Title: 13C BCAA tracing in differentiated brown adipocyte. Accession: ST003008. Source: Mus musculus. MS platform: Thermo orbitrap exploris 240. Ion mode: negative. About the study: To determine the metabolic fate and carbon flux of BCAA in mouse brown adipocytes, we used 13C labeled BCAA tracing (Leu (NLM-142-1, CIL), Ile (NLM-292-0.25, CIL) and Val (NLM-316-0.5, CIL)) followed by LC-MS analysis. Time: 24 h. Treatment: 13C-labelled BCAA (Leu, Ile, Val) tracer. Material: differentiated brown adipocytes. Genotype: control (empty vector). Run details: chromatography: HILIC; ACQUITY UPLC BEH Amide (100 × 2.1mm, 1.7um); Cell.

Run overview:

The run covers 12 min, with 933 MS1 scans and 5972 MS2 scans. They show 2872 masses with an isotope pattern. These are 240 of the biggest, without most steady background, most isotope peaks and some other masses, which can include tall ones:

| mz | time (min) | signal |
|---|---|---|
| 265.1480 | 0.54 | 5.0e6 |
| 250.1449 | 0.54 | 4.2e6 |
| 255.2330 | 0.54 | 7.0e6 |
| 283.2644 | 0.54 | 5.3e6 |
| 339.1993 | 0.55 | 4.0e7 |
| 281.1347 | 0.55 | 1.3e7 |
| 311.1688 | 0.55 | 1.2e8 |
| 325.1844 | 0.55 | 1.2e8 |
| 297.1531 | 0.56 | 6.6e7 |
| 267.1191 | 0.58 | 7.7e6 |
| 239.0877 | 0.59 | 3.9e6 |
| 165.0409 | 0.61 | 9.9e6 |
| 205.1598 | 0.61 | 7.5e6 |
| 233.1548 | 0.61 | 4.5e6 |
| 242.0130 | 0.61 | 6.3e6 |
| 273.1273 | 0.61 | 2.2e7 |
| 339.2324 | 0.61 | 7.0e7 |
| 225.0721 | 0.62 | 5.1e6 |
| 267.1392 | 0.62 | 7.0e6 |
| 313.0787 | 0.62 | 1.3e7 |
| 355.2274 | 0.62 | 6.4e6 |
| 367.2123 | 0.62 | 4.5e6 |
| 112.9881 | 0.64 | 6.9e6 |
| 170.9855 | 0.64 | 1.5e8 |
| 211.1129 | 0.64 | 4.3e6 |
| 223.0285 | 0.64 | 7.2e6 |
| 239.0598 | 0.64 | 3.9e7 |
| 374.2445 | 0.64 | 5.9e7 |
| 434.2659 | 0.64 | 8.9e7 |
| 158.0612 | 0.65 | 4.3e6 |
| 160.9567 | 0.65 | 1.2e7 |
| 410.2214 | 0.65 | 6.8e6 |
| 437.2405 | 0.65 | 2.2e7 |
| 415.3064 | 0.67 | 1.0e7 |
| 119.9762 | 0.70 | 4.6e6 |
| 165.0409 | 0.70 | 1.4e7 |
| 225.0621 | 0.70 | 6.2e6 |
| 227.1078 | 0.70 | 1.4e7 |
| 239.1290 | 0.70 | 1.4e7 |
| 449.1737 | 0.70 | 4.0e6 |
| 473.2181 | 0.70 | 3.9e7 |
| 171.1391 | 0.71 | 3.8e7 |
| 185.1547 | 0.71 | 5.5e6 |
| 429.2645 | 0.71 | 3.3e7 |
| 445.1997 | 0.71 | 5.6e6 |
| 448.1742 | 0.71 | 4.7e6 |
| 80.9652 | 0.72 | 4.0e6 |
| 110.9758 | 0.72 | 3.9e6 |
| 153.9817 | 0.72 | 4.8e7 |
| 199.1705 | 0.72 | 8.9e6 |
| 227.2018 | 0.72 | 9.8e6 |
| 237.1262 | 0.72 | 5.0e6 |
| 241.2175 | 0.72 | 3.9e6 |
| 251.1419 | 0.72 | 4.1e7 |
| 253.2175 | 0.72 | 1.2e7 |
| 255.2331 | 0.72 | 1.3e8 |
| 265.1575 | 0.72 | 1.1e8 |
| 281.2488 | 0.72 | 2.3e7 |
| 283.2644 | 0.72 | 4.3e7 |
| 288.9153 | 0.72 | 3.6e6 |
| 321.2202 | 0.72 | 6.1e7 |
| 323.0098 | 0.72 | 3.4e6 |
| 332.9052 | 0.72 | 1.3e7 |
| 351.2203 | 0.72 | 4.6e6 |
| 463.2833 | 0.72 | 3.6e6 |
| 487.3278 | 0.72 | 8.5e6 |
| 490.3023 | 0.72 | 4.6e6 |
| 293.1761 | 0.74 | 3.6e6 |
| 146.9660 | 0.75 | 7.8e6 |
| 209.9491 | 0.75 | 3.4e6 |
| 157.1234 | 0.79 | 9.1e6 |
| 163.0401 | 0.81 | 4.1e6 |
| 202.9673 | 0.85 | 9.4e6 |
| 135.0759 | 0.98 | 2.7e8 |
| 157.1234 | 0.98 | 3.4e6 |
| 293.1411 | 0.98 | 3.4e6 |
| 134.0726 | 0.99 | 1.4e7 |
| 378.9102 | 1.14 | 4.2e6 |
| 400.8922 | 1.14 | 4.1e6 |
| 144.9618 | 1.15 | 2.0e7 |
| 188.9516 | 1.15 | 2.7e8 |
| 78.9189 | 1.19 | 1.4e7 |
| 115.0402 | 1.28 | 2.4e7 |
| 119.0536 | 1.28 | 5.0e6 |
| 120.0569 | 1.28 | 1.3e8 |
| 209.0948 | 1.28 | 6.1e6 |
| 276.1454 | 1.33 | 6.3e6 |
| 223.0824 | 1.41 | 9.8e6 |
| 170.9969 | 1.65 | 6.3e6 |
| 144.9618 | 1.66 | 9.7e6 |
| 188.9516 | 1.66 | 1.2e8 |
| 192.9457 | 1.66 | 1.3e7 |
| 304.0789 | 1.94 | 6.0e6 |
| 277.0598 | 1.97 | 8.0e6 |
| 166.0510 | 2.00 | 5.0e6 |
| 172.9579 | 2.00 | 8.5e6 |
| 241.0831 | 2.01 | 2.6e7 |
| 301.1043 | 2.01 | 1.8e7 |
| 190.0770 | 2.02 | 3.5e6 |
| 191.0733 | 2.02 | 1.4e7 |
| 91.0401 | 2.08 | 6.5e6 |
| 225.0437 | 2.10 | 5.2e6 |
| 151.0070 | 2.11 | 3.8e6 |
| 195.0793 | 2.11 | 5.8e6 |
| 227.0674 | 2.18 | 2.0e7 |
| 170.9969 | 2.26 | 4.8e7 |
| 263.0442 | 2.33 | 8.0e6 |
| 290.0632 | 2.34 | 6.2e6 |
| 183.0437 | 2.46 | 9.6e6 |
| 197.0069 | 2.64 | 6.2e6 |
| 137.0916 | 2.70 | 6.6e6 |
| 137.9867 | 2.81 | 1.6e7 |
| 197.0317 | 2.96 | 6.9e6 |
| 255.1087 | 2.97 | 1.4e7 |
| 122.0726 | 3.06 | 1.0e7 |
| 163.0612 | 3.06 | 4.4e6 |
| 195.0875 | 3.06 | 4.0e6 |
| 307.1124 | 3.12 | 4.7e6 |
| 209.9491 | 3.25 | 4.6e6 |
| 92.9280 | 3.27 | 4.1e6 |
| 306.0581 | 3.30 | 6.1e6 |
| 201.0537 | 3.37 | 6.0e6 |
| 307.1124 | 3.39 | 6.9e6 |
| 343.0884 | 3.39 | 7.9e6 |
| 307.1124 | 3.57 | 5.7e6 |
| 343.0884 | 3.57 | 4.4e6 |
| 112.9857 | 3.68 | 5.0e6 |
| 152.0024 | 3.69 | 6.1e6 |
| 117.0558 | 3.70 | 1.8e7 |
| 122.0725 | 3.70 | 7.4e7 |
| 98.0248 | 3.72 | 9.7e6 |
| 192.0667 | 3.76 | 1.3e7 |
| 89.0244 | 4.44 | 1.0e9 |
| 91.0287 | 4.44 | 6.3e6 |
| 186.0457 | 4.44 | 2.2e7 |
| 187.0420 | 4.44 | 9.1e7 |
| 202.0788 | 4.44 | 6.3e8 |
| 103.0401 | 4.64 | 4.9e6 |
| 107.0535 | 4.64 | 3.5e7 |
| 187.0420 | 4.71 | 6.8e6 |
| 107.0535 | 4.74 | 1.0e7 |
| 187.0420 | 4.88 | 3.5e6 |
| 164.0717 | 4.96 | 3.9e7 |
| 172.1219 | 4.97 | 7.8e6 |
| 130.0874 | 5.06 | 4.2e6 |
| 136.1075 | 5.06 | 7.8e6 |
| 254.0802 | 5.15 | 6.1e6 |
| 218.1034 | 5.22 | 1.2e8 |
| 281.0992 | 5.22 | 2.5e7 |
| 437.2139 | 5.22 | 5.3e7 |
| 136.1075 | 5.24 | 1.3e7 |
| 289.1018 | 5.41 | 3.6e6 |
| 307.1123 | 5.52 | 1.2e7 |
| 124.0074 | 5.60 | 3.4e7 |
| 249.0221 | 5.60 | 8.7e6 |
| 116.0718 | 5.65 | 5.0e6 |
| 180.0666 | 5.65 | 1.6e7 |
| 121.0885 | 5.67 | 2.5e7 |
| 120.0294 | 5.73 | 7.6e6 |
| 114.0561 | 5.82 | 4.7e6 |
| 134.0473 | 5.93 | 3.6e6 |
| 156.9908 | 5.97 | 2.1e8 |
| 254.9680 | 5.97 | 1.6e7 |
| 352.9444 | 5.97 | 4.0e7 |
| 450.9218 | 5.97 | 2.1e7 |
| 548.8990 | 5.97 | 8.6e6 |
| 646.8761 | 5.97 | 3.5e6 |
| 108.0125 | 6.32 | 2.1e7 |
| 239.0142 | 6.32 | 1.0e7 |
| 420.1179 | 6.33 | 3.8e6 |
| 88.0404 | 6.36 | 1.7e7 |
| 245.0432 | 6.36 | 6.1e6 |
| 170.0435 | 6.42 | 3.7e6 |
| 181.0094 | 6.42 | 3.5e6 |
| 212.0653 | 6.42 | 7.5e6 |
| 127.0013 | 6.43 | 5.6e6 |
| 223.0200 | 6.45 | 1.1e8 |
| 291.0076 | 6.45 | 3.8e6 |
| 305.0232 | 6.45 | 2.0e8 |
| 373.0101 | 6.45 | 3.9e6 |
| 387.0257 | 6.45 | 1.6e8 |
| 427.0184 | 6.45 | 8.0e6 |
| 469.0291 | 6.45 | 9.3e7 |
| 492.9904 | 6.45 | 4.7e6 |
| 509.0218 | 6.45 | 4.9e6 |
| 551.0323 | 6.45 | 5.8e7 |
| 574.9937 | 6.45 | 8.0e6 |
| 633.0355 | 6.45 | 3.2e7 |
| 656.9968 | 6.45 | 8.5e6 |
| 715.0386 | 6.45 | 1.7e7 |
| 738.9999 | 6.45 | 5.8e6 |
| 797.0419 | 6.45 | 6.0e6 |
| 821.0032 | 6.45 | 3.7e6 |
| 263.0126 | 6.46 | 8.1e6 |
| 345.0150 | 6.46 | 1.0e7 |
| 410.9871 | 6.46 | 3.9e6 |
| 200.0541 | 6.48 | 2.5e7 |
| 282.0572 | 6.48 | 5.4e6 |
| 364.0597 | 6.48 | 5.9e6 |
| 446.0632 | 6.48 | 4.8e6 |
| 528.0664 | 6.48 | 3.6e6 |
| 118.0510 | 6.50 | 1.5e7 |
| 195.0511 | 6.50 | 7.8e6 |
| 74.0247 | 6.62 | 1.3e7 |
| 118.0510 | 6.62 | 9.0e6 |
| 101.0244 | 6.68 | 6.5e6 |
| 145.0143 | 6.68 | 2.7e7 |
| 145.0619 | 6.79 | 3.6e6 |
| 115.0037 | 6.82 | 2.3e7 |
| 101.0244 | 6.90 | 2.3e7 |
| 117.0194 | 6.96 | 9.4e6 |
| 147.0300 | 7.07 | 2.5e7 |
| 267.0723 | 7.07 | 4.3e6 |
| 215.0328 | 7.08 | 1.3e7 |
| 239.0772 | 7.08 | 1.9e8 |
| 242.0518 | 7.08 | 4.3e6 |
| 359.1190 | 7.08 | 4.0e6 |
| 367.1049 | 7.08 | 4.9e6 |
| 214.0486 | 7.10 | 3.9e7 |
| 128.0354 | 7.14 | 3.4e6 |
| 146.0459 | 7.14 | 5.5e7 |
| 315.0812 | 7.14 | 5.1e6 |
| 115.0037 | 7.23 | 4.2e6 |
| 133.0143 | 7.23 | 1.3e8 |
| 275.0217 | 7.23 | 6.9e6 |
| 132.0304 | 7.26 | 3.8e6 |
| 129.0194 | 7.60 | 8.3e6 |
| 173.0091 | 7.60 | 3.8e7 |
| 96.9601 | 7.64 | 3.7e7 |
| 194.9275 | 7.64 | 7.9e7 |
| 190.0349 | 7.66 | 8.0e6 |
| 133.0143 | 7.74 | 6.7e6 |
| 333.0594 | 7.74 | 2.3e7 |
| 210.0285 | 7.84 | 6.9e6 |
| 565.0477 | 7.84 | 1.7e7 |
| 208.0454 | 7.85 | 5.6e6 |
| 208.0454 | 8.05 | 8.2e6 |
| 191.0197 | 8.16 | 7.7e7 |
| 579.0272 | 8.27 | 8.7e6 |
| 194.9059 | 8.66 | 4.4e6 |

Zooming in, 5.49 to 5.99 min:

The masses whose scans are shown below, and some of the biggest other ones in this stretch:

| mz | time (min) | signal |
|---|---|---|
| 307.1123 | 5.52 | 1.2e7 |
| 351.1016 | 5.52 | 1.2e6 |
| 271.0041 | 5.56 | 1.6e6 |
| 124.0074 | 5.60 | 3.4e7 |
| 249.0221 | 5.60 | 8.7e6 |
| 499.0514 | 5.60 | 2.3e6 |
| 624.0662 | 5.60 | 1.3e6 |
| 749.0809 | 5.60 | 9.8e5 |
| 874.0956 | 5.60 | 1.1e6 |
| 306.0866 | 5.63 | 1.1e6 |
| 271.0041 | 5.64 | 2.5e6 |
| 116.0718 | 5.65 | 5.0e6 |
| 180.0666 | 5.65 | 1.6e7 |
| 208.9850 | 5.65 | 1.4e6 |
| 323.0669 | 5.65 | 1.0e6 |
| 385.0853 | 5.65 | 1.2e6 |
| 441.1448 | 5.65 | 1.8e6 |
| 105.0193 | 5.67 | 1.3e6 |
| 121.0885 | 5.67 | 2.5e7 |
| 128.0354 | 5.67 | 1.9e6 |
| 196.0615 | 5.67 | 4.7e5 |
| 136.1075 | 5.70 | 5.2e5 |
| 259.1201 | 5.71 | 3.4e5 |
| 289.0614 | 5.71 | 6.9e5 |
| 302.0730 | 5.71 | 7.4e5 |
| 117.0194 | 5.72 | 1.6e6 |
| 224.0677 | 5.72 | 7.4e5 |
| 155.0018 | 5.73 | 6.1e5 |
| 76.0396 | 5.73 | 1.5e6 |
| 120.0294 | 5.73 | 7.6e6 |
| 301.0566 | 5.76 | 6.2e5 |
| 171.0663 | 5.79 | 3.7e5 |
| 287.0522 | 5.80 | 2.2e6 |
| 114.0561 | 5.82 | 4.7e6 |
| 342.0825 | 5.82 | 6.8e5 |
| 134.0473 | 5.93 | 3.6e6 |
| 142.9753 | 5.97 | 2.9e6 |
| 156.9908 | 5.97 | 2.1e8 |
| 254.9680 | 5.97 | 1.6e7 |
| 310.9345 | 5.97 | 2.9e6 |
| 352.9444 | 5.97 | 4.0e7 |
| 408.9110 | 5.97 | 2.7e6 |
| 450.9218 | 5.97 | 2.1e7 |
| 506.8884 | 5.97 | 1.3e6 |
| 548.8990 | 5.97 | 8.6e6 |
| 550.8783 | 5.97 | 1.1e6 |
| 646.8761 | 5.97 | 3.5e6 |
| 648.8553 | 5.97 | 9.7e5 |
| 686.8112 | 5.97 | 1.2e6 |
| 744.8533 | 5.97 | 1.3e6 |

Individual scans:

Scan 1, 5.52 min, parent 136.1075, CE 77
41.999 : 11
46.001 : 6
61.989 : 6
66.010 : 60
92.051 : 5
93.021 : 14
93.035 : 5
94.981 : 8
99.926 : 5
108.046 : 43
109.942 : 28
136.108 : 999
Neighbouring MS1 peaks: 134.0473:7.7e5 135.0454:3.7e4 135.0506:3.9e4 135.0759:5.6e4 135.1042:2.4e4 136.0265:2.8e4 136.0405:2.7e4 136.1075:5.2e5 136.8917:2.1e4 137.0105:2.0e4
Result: Not annotated.

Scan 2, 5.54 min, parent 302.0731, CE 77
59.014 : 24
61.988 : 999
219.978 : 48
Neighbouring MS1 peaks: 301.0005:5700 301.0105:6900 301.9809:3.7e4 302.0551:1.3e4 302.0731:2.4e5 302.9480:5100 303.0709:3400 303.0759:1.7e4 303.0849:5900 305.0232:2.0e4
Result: Best ion formula, uncertain: C8H16NO11-. Another ion of the same compound would help confirm this. Estimated probability 0.67.

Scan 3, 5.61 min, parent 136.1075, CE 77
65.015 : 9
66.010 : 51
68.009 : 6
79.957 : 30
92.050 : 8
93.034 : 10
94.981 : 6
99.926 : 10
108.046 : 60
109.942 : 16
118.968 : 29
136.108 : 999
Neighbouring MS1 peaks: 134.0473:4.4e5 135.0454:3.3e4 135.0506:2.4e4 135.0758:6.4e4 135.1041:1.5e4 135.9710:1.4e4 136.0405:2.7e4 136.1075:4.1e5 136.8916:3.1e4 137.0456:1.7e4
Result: Unassigned.

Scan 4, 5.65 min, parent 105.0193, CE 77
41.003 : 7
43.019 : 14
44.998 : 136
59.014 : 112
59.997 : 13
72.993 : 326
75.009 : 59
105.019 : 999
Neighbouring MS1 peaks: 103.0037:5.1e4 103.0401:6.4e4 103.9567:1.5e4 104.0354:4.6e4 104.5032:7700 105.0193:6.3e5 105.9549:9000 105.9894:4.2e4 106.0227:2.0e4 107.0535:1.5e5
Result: Composition C3H5O4-; not identified further. Estimated probability 1.00.
Fragment ions:
  43.019 C2H3O- loss of CH2O3
  44.998 CHO2- loss of C2H4O2
  59.014 C2H3O2- loss of CH2O2
  72.993 C2HO3- loss of CH4O
  75.009 C2H3O3- loss of CH2O
  105.019 C3H5O4- (precursor)

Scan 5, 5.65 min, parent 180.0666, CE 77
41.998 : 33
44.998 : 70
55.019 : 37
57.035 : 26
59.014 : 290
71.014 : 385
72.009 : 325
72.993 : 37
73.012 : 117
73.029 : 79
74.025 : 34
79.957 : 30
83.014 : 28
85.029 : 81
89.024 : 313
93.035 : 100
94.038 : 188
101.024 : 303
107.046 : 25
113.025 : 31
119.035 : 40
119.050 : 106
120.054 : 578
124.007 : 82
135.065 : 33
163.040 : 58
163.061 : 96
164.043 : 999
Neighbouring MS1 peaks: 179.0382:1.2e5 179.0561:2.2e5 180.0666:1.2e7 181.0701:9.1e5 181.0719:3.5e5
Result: Composition C9H10NO3-; not identified further. Much of the strong signal is not assigned to this ion.

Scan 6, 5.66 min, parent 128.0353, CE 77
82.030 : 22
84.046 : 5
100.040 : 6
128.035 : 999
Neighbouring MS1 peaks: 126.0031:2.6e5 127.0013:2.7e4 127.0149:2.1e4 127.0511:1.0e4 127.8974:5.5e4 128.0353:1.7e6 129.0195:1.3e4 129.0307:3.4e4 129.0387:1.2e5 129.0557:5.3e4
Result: Composition C5H6NO3-; not identified further. Estimated probability 1.00.
Fragment ions:
  82.030 C4H4NO- loss of CH2O2
  84.046 C4H6NO- loss of CO2
  100.040 C4H6NO2- loss of CO
  128.035 C5H6NO3- (precursor)

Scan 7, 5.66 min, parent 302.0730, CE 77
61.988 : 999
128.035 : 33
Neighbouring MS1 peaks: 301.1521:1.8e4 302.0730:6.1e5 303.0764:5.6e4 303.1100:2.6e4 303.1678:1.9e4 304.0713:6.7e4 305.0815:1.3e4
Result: Best ion formula, uncertain: C8H16NO11-. Another ion of the same compound would help confirm this. Estimated probability 0.80.

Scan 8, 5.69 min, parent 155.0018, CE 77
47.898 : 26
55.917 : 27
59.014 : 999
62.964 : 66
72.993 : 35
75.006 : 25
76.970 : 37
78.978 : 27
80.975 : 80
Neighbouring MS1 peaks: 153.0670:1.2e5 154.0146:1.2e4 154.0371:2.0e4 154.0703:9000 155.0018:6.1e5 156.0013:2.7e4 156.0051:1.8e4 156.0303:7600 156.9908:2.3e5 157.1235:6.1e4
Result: Likely inorganic or metal-containing ion. This scan alone may not settle the call. Estimated probability 0.78.

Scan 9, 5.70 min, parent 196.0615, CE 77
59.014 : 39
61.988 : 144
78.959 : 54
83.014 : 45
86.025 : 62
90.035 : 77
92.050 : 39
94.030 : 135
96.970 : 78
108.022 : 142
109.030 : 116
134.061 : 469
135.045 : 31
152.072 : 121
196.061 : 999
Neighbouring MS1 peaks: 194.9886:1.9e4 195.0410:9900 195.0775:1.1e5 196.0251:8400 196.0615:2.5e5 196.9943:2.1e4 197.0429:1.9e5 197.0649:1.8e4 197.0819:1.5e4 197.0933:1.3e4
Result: Composition C9H10NO4-; not identified further. Estimated probability 1.00.
Fragment ions:
  59.014 C2H3O2- loss of C7H7NO2
  83.014 C4H3O2- loss of C5H7NO2
  86.025 C3H4NO2- loss of C6H6O2
  90.035 C6H4N- loss of C3H6O4
  92.050 C6H6N- loss of C3H4O4
  94.030 C5H4NO- loss of C4H6O3
  108.022 C6H4O2-•
  109.030 C6H5O2- loss of C3H5NO2
  134.061 C8H8NO- loss of CH2O3
  135.045 C8H7O2- loss of CH3NO2
  152.072 C8H10NO2- loss of CO2
  196.061 C9H10NO4- (precursor)

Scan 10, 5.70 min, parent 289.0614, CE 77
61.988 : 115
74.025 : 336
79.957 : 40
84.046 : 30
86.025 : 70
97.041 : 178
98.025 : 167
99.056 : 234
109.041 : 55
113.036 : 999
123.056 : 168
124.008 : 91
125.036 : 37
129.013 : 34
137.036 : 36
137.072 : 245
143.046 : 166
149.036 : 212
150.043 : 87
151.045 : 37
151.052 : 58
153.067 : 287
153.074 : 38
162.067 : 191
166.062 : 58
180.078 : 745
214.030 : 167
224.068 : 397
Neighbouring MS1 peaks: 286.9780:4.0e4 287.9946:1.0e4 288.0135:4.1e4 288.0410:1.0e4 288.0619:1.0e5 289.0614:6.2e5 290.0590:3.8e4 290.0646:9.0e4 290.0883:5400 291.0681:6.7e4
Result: Composition C9H13N4O5S-; not identified further. Estimated probability 0.99.
Fragment ions:
  74.025 C2H4NO2-
  86.025 C3H4NO2-
  97.041 C4H5N2O- loss of C5H8N2O4S
  98.025 C4H4NO2- loss of C5H9N3O3S
  99.056 C4H7N2O- loss of C5H6N2O4S
  109.041 C5H5N2O- loss of C4H8N2O4S
  113.036 C4H5N2O2- loss of C5H8N2O3S
  123.056 C6H7N2O- loss of C3H6N2O4S
  124.008 C2H6NO3S- loss of C7H7N3O2
  137.072 C7H9N2O- loss of C2H4N2O4S
  143.046 C5H7N2O3- loss of C4H6N2O2S
  149.036 C7H5N2O2- loss of C2H8N2O3S
  151.052 C7H7N2O2- loss of C2H6N2O3S
  153.067 C7H9N2O2- loss of C2H4N2O3S
  162.067 C8H8N3O- loss of CH5NO4S
  166.062 C7H8N3O2- loss of C2H5NO3S
  180.078 C8H10N3O2- loss of CH3NO3S
  214.030 C7H8N3O3S- loss of C2H5NO2
  224.068 C9H10N3O4- loss of H3NOS

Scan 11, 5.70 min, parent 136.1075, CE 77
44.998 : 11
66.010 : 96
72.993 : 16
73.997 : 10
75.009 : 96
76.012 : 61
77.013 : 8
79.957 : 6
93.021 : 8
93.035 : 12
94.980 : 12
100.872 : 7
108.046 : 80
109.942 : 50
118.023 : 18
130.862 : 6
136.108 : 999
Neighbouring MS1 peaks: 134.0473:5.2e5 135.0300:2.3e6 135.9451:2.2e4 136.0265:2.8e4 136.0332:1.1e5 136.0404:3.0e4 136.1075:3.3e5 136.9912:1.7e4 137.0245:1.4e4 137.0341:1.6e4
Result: Unassigned.

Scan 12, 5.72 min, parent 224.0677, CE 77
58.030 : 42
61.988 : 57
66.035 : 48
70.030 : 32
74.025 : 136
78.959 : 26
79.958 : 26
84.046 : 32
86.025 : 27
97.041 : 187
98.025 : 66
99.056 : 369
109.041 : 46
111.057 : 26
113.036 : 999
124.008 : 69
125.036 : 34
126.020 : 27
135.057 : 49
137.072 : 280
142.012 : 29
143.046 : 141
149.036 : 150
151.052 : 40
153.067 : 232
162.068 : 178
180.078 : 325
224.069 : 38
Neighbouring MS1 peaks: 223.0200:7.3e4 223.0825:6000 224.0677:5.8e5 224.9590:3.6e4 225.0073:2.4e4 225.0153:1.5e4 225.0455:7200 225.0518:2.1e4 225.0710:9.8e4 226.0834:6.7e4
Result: Elutes with scan 10, which has this ion among its fragments, so it may be a piece broken off in the ion source. Going by this scan only: Composition C9H10N3O4-; not identified further. Estimated probability 1.00.
Fragment ions:
  58.030 C2H4NO- loss of C7H6N2O3
  66.035 C4H4N- loss of C5H6N2O4
  74.025 C2H4NO2- loss of C7H6N2O2
  97.041 C4H5N2O- loss of C5H5NO3
  98.025 C4H4NO2- loss of C5H6N2O2
  99.056 C4H7N2O- loss of C5H3NO3
  109.041 C5H5N2O- loss of C4H5NO3
  113.036 C4H5N2O2- loss of C5H5NO2
  135.057 C7H7N2O- loss of C2H3NO3
  137.072 C7H9N2O- loss of C2HNO3
  143.046 C5H7N2O3- loss of C4H3NO
  149.036 C7H5N2O2- loss of C2H5NO2
  151.052 C7H7N2O2- loss of C2H3NO2
  153.067 C7H9N2O2- loss of C2HNO2
  162.068 C8H8N3O- loss of CH2O3
  180.078 C8H10N3O2- loss of CO2
  224.069 C9H10N3O4- (precursor)

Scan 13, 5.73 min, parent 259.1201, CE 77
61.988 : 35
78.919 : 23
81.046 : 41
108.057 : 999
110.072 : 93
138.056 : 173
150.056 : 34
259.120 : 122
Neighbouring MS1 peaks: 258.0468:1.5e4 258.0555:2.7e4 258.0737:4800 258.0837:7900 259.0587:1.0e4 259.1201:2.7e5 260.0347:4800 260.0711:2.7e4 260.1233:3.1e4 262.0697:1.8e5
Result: C13H15N4O2-; most likely C13H16N4O2 as [M-H]-. No structure assigned. Estimated probability 0.84.
Fragment ions:
  81.046 C4H5N2- loss of C9H10N2O2
  108.057 C5H6N3- loss of C8H9NO2
  110.072 C5H8N3- loss of C8H7NO2
  138.056 C7H8NO2- loss of C6H7N3
  259.120 C13H15N4O2- (precursor)

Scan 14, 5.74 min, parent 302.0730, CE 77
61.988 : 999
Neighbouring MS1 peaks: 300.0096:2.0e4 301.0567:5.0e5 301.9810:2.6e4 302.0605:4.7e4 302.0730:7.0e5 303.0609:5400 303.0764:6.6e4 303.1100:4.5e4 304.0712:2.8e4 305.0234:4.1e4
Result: Best ion formula, uncertain: C8H16NO11-. Another ion of the same compound would help confirm this. Estimated probability 0.72.

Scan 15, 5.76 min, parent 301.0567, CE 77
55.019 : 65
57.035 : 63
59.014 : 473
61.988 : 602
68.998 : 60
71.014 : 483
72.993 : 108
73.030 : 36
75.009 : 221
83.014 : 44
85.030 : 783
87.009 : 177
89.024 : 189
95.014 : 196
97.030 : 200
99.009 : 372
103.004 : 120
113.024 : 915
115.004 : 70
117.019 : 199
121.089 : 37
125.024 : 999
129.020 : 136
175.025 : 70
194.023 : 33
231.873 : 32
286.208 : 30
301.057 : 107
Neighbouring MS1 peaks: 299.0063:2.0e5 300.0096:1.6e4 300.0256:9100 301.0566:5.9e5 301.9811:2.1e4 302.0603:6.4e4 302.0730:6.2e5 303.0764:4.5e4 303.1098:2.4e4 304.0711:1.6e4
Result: Composition C12H13O9-; not identified further. Estimated probability 1.00.
Fragment ions:
  55.019 C3H3O-
  57.035 C3H5O-
  59.014 C2H3O2-
  68.998 C3HO2-
  71.014 C3H3O2-
  72.993 C2HO3-
  75.009 C2H3O3-
  83.014 C4H3O2-
  85.030 C4H5O2-
  87.009 C3H3O3-
  89.024 C3H5O3-
  95.014 C5H3O2-
  97.030 C5H5O2-
  99.009 C4H3O3-
  103.004 C3H3O4- loss of C9H10O5
  113.024 C5H5O3- loss of C7H8O6
  115.004 C4H3O4- loss of C8H10O5
  117.019 C4H5O4- loss of C8H8O5
  125.024 C6H5O3- loss of C6H8O6
  129.020 C5H5O4- loss of C7H8O5
  175.025 C6H7O6- loss of C6H6O3
  301.057 C12H13O9- (precursor)

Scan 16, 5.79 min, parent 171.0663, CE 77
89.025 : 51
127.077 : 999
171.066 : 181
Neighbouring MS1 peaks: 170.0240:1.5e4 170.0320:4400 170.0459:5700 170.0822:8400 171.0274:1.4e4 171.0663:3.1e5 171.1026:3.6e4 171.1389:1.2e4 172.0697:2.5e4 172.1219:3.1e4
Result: C8H11O4-; most likely C8H12O4 as [M-H]-. No structure assigned. Estimated probability 0.92.
Fragment ions:
  89.025 C3H5O3- loss of C5H6O
  127.077 C7H11O2- loss of CO2
  171.066 C8H11O4- (precursor)

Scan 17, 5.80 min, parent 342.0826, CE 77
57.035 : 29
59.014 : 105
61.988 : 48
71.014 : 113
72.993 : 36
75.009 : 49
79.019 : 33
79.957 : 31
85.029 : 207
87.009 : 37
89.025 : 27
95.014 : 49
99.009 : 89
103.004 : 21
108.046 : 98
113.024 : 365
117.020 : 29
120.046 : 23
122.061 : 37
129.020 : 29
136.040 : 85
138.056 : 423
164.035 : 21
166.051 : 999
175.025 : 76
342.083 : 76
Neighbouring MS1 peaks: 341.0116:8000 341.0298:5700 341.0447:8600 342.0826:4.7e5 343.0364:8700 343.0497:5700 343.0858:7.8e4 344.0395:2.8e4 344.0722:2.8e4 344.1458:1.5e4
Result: C14H16NO9-; most likely C14H17NO9 as [M-H]-. No structure assigned. Estimated probability 0.94. Likely class: Organooxygen compounds.
Fragment ions:
  59.014 C2H3O2-
  71.014 C3H3O2-
  75.009 C2H3O3-
  85.029 C4H5O2-
  95.014 C5H3O2-
  99.009 C4H3O3-
  108.046 C6H6NO-
  113.024 C5H5O3-
  136.040 C7H6NO2-
  138.056 C7H8NO2-
  166.051 C8H8NO3- loss of C6H8O6
  175.025 C6H7O6- loss of C8H9NO3
  342.083 C14H16NO9- (precursor)

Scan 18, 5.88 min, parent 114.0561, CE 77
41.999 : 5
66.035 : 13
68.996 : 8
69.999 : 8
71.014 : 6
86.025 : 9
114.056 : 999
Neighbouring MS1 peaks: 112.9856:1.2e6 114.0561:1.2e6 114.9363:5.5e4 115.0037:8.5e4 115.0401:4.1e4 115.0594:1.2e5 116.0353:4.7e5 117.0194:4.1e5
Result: Proline, O=C(O)C1CCCN1; C5H9NO2, [M-H]-. No standard was run. Estimated probability 0.97.
Structure candidates for C5H9NO2 [M-H]-, most likely first:
  Proline, O=C(O)C1CCCN1 (97%)
  other (3%)
Fragment ions:
  41.999 CNO- loss of C4H8O
  66.035 C4H4N- loss of CH4O2
  71.014 C3H3O2- loss of C2H5N
  86.025 C3H4NO2- loss of C2H4
  114.056 C5H8NO2- (precursor)

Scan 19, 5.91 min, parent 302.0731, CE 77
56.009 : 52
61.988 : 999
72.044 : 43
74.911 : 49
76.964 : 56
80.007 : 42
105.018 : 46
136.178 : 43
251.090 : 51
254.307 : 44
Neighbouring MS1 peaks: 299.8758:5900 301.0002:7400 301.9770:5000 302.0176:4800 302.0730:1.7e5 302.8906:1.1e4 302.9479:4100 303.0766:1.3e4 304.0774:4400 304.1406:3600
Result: Best ion formula, uncertain: C8H16NO11-. Another ion of the same compound would help confirm this. Estimated probability 0.72.

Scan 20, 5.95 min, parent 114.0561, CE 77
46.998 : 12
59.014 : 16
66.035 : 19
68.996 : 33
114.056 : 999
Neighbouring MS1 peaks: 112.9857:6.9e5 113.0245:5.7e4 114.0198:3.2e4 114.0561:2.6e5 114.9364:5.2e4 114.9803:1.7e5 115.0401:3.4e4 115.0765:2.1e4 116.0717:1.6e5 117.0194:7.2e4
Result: C5H8NO2-; most likely C5H9NO2 as [M-H]-. No structure assigned.

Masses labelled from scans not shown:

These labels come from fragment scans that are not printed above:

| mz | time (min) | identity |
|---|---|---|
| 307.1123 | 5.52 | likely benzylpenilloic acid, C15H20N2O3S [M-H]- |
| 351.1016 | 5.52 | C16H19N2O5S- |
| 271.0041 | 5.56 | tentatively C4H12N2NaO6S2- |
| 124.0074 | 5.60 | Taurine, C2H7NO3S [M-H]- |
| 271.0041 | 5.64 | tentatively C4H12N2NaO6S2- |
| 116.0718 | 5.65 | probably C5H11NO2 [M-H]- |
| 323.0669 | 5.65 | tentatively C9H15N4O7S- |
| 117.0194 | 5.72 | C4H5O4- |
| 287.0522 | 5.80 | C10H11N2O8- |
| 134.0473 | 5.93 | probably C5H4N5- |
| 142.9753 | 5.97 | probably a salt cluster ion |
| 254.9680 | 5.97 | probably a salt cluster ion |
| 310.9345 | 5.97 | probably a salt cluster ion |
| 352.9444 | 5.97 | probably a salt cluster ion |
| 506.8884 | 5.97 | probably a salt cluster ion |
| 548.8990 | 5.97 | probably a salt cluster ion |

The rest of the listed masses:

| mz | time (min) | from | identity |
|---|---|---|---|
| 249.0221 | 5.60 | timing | probably [2M-H]- of the molecule that gives 124.0074 (Taurine) |
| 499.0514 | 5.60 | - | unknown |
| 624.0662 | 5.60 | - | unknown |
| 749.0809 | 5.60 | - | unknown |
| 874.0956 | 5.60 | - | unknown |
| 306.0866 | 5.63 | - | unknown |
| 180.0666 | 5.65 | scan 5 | probably C9H10NO3- (the spectrum may be mixed) |
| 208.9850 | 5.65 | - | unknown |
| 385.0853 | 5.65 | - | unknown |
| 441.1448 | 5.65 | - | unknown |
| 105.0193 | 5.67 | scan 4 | C3H5O4- |
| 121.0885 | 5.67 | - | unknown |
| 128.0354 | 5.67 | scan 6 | C5H6NO3- |
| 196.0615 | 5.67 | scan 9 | C9H10NO4- |
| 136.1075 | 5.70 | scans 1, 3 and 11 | unknown |
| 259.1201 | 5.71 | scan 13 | probably C13H16N4O2 [M-H]- |
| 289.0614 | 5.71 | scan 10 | C9H13N4O5S- |
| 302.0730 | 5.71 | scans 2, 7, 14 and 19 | tentatively C8H16NO11- |
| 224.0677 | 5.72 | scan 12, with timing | C9H10N3O4-, probably an in-source fragment of the molecule that gives 289.0614 (C9H13N4O5S-) |
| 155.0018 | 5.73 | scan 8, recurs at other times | probably an inorganic or metal-containing ion (perhaps background, or a peak's tail) |
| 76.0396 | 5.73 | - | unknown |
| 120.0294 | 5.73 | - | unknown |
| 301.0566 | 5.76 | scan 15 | C12H13O9- |
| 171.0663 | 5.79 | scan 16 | probably C8H12O4 [M-H]- |
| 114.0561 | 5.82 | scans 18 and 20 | Proline, C5H9NO2 [M-H]- |
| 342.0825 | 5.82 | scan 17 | probably C14H17NO9 [M-H]- |
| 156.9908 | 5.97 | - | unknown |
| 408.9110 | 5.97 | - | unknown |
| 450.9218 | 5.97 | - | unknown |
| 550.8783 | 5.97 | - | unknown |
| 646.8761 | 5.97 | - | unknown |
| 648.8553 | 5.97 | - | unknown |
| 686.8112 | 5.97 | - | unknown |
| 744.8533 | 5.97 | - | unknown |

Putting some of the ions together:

- At 5.60 min, 2 masses probably come from one molecule, Taurine (C2H7NO3S): 124.0074 [M-H]- and 249.0221 [2M-H]-.